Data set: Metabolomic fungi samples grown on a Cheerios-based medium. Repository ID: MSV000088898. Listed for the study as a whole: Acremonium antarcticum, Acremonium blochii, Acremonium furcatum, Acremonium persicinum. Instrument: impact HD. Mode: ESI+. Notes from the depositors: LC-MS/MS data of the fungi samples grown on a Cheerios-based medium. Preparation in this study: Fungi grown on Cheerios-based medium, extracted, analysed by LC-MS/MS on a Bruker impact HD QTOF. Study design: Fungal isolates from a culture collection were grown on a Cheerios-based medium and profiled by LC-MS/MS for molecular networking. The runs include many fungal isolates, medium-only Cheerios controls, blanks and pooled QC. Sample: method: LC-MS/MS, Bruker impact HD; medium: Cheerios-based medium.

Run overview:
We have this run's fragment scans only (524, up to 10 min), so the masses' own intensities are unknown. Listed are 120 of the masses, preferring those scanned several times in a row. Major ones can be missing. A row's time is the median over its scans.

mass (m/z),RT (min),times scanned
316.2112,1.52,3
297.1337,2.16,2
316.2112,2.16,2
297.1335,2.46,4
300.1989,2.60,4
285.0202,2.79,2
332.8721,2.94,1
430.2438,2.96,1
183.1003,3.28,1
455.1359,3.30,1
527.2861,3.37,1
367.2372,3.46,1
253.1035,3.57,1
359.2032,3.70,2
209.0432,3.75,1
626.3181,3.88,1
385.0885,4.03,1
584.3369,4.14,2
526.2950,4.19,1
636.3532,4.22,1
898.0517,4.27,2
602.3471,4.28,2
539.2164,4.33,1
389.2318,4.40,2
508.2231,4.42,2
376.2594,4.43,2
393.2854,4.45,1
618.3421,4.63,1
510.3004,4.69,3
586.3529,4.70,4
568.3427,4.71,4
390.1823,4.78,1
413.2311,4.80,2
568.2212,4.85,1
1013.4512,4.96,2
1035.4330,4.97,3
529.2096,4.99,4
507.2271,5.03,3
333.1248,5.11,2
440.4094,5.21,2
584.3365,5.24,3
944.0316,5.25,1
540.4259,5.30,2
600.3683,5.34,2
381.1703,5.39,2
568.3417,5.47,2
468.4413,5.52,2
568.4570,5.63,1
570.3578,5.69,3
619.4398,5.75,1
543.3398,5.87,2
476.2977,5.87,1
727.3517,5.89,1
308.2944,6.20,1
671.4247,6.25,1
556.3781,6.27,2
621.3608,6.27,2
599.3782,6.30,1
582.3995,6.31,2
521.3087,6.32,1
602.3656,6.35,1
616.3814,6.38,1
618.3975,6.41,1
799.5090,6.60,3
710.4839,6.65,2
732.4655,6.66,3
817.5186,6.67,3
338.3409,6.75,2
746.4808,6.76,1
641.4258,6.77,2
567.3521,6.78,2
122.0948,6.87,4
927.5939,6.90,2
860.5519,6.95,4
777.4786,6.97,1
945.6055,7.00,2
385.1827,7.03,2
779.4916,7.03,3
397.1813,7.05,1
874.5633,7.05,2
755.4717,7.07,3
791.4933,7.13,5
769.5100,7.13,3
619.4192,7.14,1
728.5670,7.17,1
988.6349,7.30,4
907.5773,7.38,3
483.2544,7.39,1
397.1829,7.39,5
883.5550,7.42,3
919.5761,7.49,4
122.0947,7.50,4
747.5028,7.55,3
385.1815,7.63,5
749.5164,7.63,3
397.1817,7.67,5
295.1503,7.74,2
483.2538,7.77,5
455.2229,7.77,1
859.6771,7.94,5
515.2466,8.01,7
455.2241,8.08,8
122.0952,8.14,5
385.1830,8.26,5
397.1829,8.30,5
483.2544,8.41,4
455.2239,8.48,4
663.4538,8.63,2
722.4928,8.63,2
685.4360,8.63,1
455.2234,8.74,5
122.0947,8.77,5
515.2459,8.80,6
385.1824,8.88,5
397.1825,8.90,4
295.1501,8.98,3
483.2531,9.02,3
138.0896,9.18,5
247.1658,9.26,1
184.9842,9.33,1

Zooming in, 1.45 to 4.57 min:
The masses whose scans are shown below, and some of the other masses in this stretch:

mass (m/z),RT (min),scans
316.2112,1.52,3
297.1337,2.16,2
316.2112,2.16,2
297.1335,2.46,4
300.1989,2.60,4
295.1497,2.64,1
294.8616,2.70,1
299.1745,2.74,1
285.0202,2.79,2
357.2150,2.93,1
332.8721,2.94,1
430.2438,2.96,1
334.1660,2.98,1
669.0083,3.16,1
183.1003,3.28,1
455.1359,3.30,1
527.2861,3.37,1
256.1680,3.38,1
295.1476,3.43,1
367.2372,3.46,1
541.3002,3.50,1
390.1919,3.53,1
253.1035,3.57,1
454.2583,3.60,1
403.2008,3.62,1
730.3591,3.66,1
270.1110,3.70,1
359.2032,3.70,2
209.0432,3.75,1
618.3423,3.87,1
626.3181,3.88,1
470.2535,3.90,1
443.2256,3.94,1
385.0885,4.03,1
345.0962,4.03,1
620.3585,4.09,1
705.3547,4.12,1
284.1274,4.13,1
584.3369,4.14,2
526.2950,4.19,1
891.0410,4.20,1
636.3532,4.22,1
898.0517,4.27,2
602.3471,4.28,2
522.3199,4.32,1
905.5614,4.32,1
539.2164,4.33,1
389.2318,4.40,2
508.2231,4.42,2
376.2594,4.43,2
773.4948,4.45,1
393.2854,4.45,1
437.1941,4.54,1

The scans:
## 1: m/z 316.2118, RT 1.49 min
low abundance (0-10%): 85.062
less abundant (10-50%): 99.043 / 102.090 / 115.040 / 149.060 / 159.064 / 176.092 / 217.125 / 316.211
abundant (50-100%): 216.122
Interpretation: Tentatively COC(=O)CCC(=O)OCCN1C(C)(C)CC(O)CC1(C)C (C16H29NO5, [M+H]+).
Candidates for C16H29NO5 [M+H]+, with the chance of each:
  COC(=O)CCC(=O)OCCN1C(C)(C)CC(O)CC1(C)C, p=53%
  C=C(CC(=O)OC)OOCCN1C(C)(C)CC(O)CC1(C)C, p=6%
  COC(=O)CCC(=O)OCCN1C(C)(C)CCC(O)C1(C)C, p=3%
  other, p=38%
Peaks:
  m/z 99.043 C5H7O2+
  m/z 102.090 C5H12NO+
  m/z 149.060 C9H9O2+
  m/z 159.064 C7H11O4+
  m/z 216.122 C10H18NO4+
  m/z 316.211 C16H30NO5+ precursor

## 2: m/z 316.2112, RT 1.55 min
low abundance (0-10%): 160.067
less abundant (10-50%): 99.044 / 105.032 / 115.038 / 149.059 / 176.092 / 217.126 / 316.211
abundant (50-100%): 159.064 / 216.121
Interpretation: Tentatively COC(=O)CCC(=O)OCCN1C(C)(C)CC(O)CC1(C)C (C16H29NO5, [M+H]+).
Candidates for C16H29NO5 [M+H]+, with the chance of each:
  COC(=O)CCC(=O)OCCN1C(C)(C)CC(O)CC1(C)C, p=52%
  C=C(CC(=O)OC)OOCCN1C(C)(C)CC(O)CC1(C)C, p=6%
  COC(=O)CCC(=O)OCCN1C(C)(C)CCC(O)C1(C)C, p=3%
  other, p=39%
Peaks:
  m/z 99.044 C5H7O2+
  m/z 105.032 C7H5O+
  m/z 115.038 C5H7O3+
  m/z 149.059 C9H9O2+
  m/z 159.064 C7H11O4+
  m/z 216.121 C10H18NO4+
  m/z 316.211 C16H30NO5+ precursor

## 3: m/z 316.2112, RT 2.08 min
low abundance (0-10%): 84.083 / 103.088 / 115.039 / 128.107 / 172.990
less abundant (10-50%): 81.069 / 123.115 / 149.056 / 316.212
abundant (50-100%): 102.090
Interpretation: C16H30NO5+; most likely C16H29NO5 as [M+H]+. No structure assigned.
Candidates for C16H29NO5 [M+H]+, with the chance of each:
  COC(=O)CCC(=O)OCCN1C(C)(C)CC(O)CC1(C)C, p=21%
  COC(=O)CCC(=O)OC1CC(C)(C)N(CCO)C(C)(C)C1 (in silico), p=6%
  other, p=73%
Peaks:
  m/z 81.069 C6H9+
  m/z 102.090 C5H12NO+
  m/z 115.039 C5H7O3+
  m/z 123.115 C9H15+
  m/z 316.212 C16H30NO5+ precursor

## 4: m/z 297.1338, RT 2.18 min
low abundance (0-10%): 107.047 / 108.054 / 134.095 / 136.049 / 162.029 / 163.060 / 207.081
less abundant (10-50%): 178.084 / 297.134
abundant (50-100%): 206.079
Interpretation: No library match. Formula candidates: C16H17N4O2+, score 0.26.

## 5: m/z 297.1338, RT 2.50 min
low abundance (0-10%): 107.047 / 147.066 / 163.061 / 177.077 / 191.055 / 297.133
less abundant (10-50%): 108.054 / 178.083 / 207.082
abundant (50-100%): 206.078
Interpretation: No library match. Formula candidates: C16H17N4O2+, score 0.22.

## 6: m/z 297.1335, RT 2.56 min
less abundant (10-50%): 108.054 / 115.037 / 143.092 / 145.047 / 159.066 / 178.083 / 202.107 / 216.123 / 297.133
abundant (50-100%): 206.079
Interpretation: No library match. No formula scored well.

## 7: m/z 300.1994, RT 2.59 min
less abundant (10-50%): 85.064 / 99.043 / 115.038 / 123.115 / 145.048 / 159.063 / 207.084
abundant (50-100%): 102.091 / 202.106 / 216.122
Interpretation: Likely magnesium adduct ion: MgC12H31NO4Na+.

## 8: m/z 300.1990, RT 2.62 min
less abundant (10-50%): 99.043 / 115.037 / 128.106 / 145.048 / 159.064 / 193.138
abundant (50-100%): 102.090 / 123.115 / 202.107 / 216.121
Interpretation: Likely magnesium adduct ion: MgC12H31NO4Na+.

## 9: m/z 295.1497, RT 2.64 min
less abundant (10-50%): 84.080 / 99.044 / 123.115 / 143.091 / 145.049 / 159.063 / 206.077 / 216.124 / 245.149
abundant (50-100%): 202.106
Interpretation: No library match. No formula scored well. Small ions: 99.044 C5H7O2+, 84.080 C5H10N+. Commonly read as 84.080 (lysine or pipecolate immonium), though other structures fit.

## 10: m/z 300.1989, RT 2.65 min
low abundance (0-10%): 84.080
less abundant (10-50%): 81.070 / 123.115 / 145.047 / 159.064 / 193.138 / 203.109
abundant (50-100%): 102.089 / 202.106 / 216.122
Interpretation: Likely magnesium adduct ion: MgC12H31NO4Na+.

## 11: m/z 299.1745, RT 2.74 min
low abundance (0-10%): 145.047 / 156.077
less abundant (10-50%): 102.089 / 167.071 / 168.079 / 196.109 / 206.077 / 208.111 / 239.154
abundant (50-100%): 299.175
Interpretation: Composition C18H23N2O2+; not identified further. Likely class: Ergoline and derivatives.
Peaks:
  m/z 102.089 C5H12NO+
  m/z 168.079 C12H10N+
  m/z 196.109 C14H14N+
  m/z 208.111 C15H14N+
  m/z 239.154 C16H19N2+
  m/z 299.175 C18H23N2O2+ precursor

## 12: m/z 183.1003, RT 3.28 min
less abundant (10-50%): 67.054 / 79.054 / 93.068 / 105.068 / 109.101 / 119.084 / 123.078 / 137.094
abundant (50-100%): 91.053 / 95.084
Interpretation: Composition C10H15O3+; not identified further.
Peaks:
  m/z 67.054 C5H7+
  m/z 79.054 C6H7+
  m/z 91.053 C7H7+
  m/z 93.068 C7H9+
  m/z 95.084 C7H11+
  m/z 105.068 C8H9+
  m/z 109.101 C8H13+
  m/z 119.084 C9H11+
  m/z 123.078 C8H11O+
  m/z 137.094 C9H13O+

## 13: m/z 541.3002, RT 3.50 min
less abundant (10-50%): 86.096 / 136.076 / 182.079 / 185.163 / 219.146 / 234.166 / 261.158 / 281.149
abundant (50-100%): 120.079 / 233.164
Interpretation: Best ion formula, uncertain: C29H41N4O6+.
Peaks:
  m/z 86.096 C5H12N+
  m/z 120.079 C8H10N+
  m/z 136.076 C8H10NO+
  m/z 182.079 C9H12NO3+
  m/z 185.163 C10H21N2O+
  m/z 219.146 C13H19N2O+
  m/z 233.164 C14H21N2O+
  m/z 261.158 C15H21N2O2+
  m/z 281.149 C14H21N2O4+

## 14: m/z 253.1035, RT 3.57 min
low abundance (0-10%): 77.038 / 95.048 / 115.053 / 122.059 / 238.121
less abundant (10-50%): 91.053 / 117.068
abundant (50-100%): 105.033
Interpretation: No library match. Formula candidates: C9H21N2O2S2+, score 0.16. Small ions: 91.053 C7H7+, 77.038 C6H5+. Commonly read as 91.053 (benzyl or tropylium), though other structures fit.

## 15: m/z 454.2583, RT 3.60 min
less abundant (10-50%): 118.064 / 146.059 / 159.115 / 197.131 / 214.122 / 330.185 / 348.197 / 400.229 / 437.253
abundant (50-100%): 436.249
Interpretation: Best ion formula, uncertain: C27H36NO5+.

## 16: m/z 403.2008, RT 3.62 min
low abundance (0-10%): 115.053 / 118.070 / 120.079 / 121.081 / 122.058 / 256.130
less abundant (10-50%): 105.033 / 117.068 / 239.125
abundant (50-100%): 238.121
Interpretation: Tentatively NC(Cc1ccccc1)C(=O)OCC(Cc1ccccc1)NC(=O)c1ccccc1 (C25H26N2O3, [M+H]+).
Candidates for C25H26N2O3 [M+H]+, with the chance of each:
  NC(Cc1ccccc1)C(=O)OCC(Cc1ccccc1)NC(=O)c1ccccc1, p=52%
  other, p=48%
Peaks:
  m/z 105.033 C7H5O+
  m/z 115.053 C9H7+
  m/z 117.068 C9H9+
  m/z 120.079 C8H10N+
  m/z 122.058 C7H8NO+
  m/z 238.121 C16H16NO+
  m/z 256.130 C16H18NO2+

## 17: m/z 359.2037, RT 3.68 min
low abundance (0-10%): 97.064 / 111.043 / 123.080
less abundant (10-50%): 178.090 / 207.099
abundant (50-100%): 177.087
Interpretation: Best ion formula, uncertain: C22H31O2S+. A better scan would help confirm this. Much of the strong signal is not assigned to this ion.

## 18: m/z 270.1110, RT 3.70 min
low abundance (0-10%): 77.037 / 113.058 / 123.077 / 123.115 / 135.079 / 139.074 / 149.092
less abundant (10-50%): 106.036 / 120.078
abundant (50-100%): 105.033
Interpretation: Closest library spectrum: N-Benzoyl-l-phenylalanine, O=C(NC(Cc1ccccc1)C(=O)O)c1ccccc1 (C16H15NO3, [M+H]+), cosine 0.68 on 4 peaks; too weak to name it. Formula candidates: C9H21NO6P+, score 0.18.

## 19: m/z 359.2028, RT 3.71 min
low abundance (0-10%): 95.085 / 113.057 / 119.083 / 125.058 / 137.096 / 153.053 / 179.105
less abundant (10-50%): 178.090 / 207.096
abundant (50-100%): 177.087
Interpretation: Best ion formula, uncertain: C22H31O2S+. A better scan would help confirm this. Much of the strong signal is not assigned to this ion.

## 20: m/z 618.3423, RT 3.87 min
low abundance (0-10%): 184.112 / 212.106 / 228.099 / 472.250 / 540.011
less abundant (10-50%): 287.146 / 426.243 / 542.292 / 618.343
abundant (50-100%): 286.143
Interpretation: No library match. Formula candidates: C30H53NO10P+, score 0.13.

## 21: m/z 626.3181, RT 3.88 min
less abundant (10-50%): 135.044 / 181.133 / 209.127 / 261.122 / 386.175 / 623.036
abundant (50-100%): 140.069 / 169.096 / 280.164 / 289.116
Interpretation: C32H44N5O8+; most likely C32H43N5O8 as [M+H]+. No structure assigned.
Peaks:
  m/z 135.044 C8H7O2+
  m/z 140.069 C7H10NO2+
  m/z 169.096 C8H13N2O2+
  m/z 181.133 C10H17N2O+
  m/z 209.127 C11H17N2O2+
  m/z 261.122 C14H17N2O3+
  m/z 280.164 C14H22N3O3+
  m/z 289.116 C15H17N2O4+

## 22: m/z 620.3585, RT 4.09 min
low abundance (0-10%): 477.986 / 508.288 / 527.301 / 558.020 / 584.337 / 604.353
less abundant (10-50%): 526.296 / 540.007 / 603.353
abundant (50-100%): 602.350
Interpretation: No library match. Formula candidates: C28H55NNaO12+, score 0.25.

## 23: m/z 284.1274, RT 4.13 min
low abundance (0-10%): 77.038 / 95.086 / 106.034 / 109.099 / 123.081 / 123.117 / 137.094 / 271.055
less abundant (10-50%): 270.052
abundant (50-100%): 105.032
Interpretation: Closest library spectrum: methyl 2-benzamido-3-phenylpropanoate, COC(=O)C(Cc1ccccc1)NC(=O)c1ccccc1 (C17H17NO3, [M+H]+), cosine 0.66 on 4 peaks; too weak to name it. No formula scored well. Small ions: 95.086 C7H11+, 77.038 C6H5+.

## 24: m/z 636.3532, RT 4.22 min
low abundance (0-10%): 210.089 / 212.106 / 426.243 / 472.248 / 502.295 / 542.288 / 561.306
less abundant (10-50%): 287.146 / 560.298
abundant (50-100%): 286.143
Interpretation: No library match. Formula candidates: C37H50NO8+, score 0.12.

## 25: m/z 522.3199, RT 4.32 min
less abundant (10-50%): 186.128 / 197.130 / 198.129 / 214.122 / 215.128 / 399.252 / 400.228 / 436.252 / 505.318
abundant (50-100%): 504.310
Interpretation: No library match. No formula scored well.

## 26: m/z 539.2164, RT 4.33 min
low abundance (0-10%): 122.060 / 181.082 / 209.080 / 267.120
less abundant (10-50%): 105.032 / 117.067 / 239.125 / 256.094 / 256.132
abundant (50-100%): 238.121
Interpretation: Best ion formula, uncertain: C32H31N2O6+.
Peaks:
  m/z 105.032 C7H5O+
  m/z 122.060 C7H8NO+
  m/z 238.121 C16H16NO+
  m/z 256.094 C15H14NO3+
  m/z 256.132 C16H18NO2+
  m/z 267.120 C14H19O5+

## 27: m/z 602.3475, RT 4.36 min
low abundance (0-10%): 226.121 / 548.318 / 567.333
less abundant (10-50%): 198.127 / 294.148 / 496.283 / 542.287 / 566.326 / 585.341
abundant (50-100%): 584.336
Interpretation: Best ion formula, uncertain: C37H48NO6+.
Candidates for C37H47NO6 [M+H]+, with the chance of each:
  Janthitrem A, C=C(C)C1OC2CCC3(C)C4(C)c5[nH]c6cc7c(cc6c5CC4CCC3(O)C23OC3C1O)C(O)C1C7=CC(C)(C)OC1(C)C, p=14%
  other, p=86%
Peaks:
  m/z 198.127 C14H16N+
  m/z 226.121 C15H16NO+
  m/z 294.148 C19H20NO2+
  m/z 496.283 C33H38NO3+
  m/z 542.287 C34H40NO5+
  m/z 566.326 C37H44NO4+
  m/z 584.336 C37H46NO5+

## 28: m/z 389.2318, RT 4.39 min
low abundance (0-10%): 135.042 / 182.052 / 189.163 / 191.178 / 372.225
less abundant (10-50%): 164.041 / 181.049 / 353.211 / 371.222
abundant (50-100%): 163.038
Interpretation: [M+H]+ of C23H32O5; a weak lead is Mer-NF5003E, CC1CCC2C(C)(C)C(O)CCC2(C)C12Cc1c(O)cc(CO)c(C=O)c1O2 or something close to it.
Candidates for C23H32O5 [M+H]+, with the chance of each:
  Mer-NF5003E, CC1CCC2C(C)(C)C(O)CCC2(C)C12Cc1c(O)cc(CO)c(C=O)c1O2, p=36%
  Myrothecisin D, CC1CCC2C(=CCC(O)C2(C)C)C1(C)Cc1c(O)cc(CO)c(C=O)c1O, p=19%
  CC1CCC2C(C)(C)C(O)CCC2(C)C12Cc1c(cc(CO)c(C=O)c1O)O2, p=13%
  other, p=32%
Peaks:
  m/z 135.042 C8H7O2+
  m/z 163.038 C9H7O3+
  m/z 181.049 C9H9O4+
  m/z 189.163 C14H21+
  m/z 191.178 C14H23+
  m/z 371.222 C23H31O4+

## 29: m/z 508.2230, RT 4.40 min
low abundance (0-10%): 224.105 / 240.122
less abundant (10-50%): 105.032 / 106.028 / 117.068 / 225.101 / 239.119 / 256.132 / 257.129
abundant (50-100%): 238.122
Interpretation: Composition C31H30N3O4+; not identified further.
Peaks:
  m/z 105.032 C7H5O+
  m/z 106.028 C6H4NO+
  m/z 117.068 C9H9+
  m/z 224.105 C15H14NO+
  m/z 225.101 C14H13N2O+
  m/z 238.122 C16H16NO+
  m/z 256.132 C16H18NO2+
  m/z 257.129 C20H17+

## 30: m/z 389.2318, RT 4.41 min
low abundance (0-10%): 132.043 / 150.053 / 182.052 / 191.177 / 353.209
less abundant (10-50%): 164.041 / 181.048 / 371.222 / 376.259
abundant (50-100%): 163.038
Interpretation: [M+H]+ of C23H32O5; a weak lead is Mer-NF5003E, CC1CCC2C(C)(C)C(O)CCC2(C)C12Cc1c(O)cc(CO)c(C=O)c1O2 or something close to it.
Candidates for C23H32O5 [M+H]+, with the chance of each:
  Mer-NF5003E, CC1CCC2C(C)(C)C(O)CCC2(C)C12Cc1c(O)cc(CO)c(C=O)c1O2, p=35%
  Myrothecisin D, CC1CCC2C(=CCC(O)C2(C)C)C1(C)Cc1c(O)cc(CO)c(C=O)c1O, p=19%
  CC1CCC2C(C)(C)C(O)CCC2(C)C12Cc1c(cc(CO)c(C=O)c1O)O2, p=13%
  other, p=33%
Peaks:
  m/z 163.038 C9H7O3+
  m/z 181.048 C9H9O4+
  m/z 191.177 C14H23+
  m/z 353.209 C23H29O3+

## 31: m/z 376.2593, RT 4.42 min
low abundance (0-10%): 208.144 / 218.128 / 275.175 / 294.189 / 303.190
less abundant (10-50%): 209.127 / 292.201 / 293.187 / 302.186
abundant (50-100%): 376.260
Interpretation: [M+H]+ of C21H33N3O3, probably CC(C)(C)C(=O)Nc1cc(NC(=O)C(C)(C)C)cc(NC(=O)C(C)(C)C)c1.
Candidates for C21H33N3O3 [M+H]+, with the chance of each:
  CC(C)(C)C(=O)Nc1cc(NC(=O)C(C)(C)C)cc(NC(=O)C(C)(C)C)c1, p=71%
  other, p=29%
Peaks:
  m/z 208.144 C11H18N3O+
  m/z 209.127 C11H17N2O2+
  m/z 218.128 C12H16N3O+
  m/z 275.175 C16H23N2O2+
  m/z 376.260 C21H34N3O3+ precursor

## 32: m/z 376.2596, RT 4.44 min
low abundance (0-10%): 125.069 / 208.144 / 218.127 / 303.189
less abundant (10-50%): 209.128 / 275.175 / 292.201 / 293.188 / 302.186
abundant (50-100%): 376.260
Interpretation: [M+H]+ of C21H33N3O3, probably CC(C)(C)C(=O)Nc1cc(NC(=O)C(C)(C)C)cc(NC(=O)C(C)(C)C)c1.
Candidates for C21H33N3O3 [M+H]+, with the chance of each:
  CC(C)(C)C(=O)Nc1cc(NC(=O)C(C)(C)C)cc(NC(=O)C(C)(C)C)c1, p=71%
  other, p=29%
Peaks:
  m/z 125.069 C6H9N2O+
  m/z 208.144 C11H18N3O+
  m/z 209.128 C11H17N2O2+
  m/z 218.127 C12H16N3O+
  m/z 275.175 C16H23N2O2+
  m/z 376.260 C21H34N3O3+ precursor

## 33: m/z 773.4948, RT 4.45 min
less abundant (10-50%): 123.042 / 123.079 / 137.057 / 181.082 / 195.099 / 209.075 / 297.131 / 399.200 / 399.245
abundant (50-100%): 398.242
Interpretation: Appears at about the same time as scan 31, and the two masses fit one molecule, C21H33N3O3, as [M+H]+ there and [2M+Na]+ here. So this ion is probably C42H66N6NaO6+.
Peaks:
  m/z 123.079 C8H11O+

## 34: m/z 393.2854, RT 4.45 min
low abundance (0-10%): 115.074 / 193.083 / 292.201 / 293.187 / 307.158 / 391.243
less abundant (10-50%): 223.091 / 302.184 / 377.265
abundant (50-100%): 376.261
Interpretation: Appears at about the same time as scan 31, and together they fit one molecule, C21H33N3O3, as [M+H]+ there and [M+NH4]+ here. That would make the ion C21H37N4O3+.

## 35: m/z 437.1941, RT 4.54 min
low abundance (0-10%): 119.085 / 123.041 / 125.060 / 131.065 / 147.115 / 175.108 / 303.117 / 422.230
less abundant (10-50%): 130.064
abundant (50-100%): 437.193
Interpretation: Best ion formula, uncertain: C24H30NaO6+. A better scan would help confirm this.

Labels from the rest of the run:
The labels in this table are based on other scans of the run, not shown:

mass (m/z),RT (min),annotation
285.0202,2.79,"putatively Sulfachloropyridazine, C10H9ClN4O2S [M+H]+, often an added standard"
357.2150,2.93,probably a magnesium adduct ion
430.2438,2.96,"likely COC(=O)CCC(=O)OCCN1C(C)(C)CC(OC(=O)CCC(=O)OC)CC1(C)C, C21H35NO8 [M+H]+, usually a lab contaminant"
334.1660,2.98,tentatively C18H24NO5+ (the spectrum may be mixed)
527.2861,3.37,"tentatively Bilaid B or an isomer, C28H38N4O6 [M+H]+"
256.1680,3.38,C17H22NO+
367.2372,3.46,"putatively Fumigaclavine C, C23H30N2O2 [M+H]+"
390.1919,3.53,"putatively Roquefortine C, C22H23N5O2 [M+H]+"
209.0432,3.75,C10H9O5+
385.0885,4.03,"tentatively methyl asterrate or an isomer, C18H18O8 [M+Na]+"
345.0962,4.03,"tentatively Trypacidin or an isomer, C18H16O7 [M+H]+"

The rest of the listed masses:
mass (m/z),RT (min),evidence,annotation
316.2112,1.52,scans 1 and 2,"tentatively COC(=O)CCC(=O)OCCN1C(C)(C)CC(O)CC1(C)C, C16H29NO5 [M+H]+, usually a lab contaminant"
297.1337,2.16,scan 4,no label
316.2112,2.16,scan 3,probably C16H29NO5 [M+H]+
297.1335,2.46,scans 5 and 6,no label
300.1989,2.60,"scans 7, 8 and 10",probably a magnesium adduct ion
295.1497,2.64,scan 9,no label
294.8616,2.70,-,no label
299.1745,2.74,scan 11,C18H23N2O2+
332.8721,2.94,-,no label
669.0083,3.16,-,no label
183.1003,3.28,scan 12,C10H15O3+
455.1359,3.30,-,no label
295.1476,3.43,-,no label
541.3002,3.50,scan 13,tentatively C29H41N4O6+
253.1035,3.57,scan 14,no label
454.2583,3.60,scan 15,tentatively C27H36NO5+
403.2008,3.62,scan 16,"tentatively NC(Cc1ccccc1)C(=O)OCC(Cc1ccccc1)NC(=O)c1ccccc1, C25H26N2O3 [M+H]+"
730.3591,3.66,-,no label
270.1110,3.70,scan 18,no label
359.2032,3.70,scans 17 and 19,tentatively C22H31O2S+ (the spectrum may be mixed)
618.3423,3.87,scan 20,no label
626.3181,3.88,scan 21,probably C32H43N5O8 [M+H]+
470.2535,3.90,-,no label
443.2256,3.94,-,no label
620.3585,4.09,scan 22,no label
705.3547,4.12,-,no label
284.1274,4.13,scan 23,no label
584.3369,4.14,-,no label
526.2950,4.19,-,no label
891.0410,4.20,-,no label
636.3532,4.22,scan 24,no label
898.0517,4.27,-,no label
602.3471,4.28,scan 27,tentatively C37H48NO6+
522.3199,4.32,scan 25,no label
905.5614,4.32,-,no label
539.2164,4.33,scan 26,tentatively C32H31N2O6+
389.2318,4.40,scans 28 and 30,"tentatively Mer-NF5003E or an isomer, C23H32O5 [M+H]+"
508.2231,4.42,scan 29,C31H30N3O4+
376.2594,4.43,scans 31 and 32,"likely CC(C)(C)C(=O)Nc1cc(NC(=O)C(C)(C)C)cc(NC(=O)C(C)(C)C)c1, C21H33N3O3 [M+H]+, usually a lab contaminant"
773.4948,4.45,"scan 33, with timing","probably [2M+Na]+ of the molecule that gives 376.2594 (C21H33N3O3), usually a lab contaminant"
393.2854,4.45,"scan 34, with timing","probably [M+NH4]+ of the molecule that gives 376.2594 (C21H33N3O3), usually a lab contaminant"
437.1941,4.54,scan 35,tentatively C24H30NaO6+

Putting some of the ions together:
- At 4.43 min, 3 masses probably come from one molecule, likely CC(C)(C)C(=O)Nc1cc(NC(=O)C(C)(C)C)cc(NC(=O)C(C)(C)C)c1 (C21H33N3O3), usually a lab contaminant: 376.2594 [M+H]+, 393.2854 [M+NH4]+ and 773.4948 [2M+Na]+.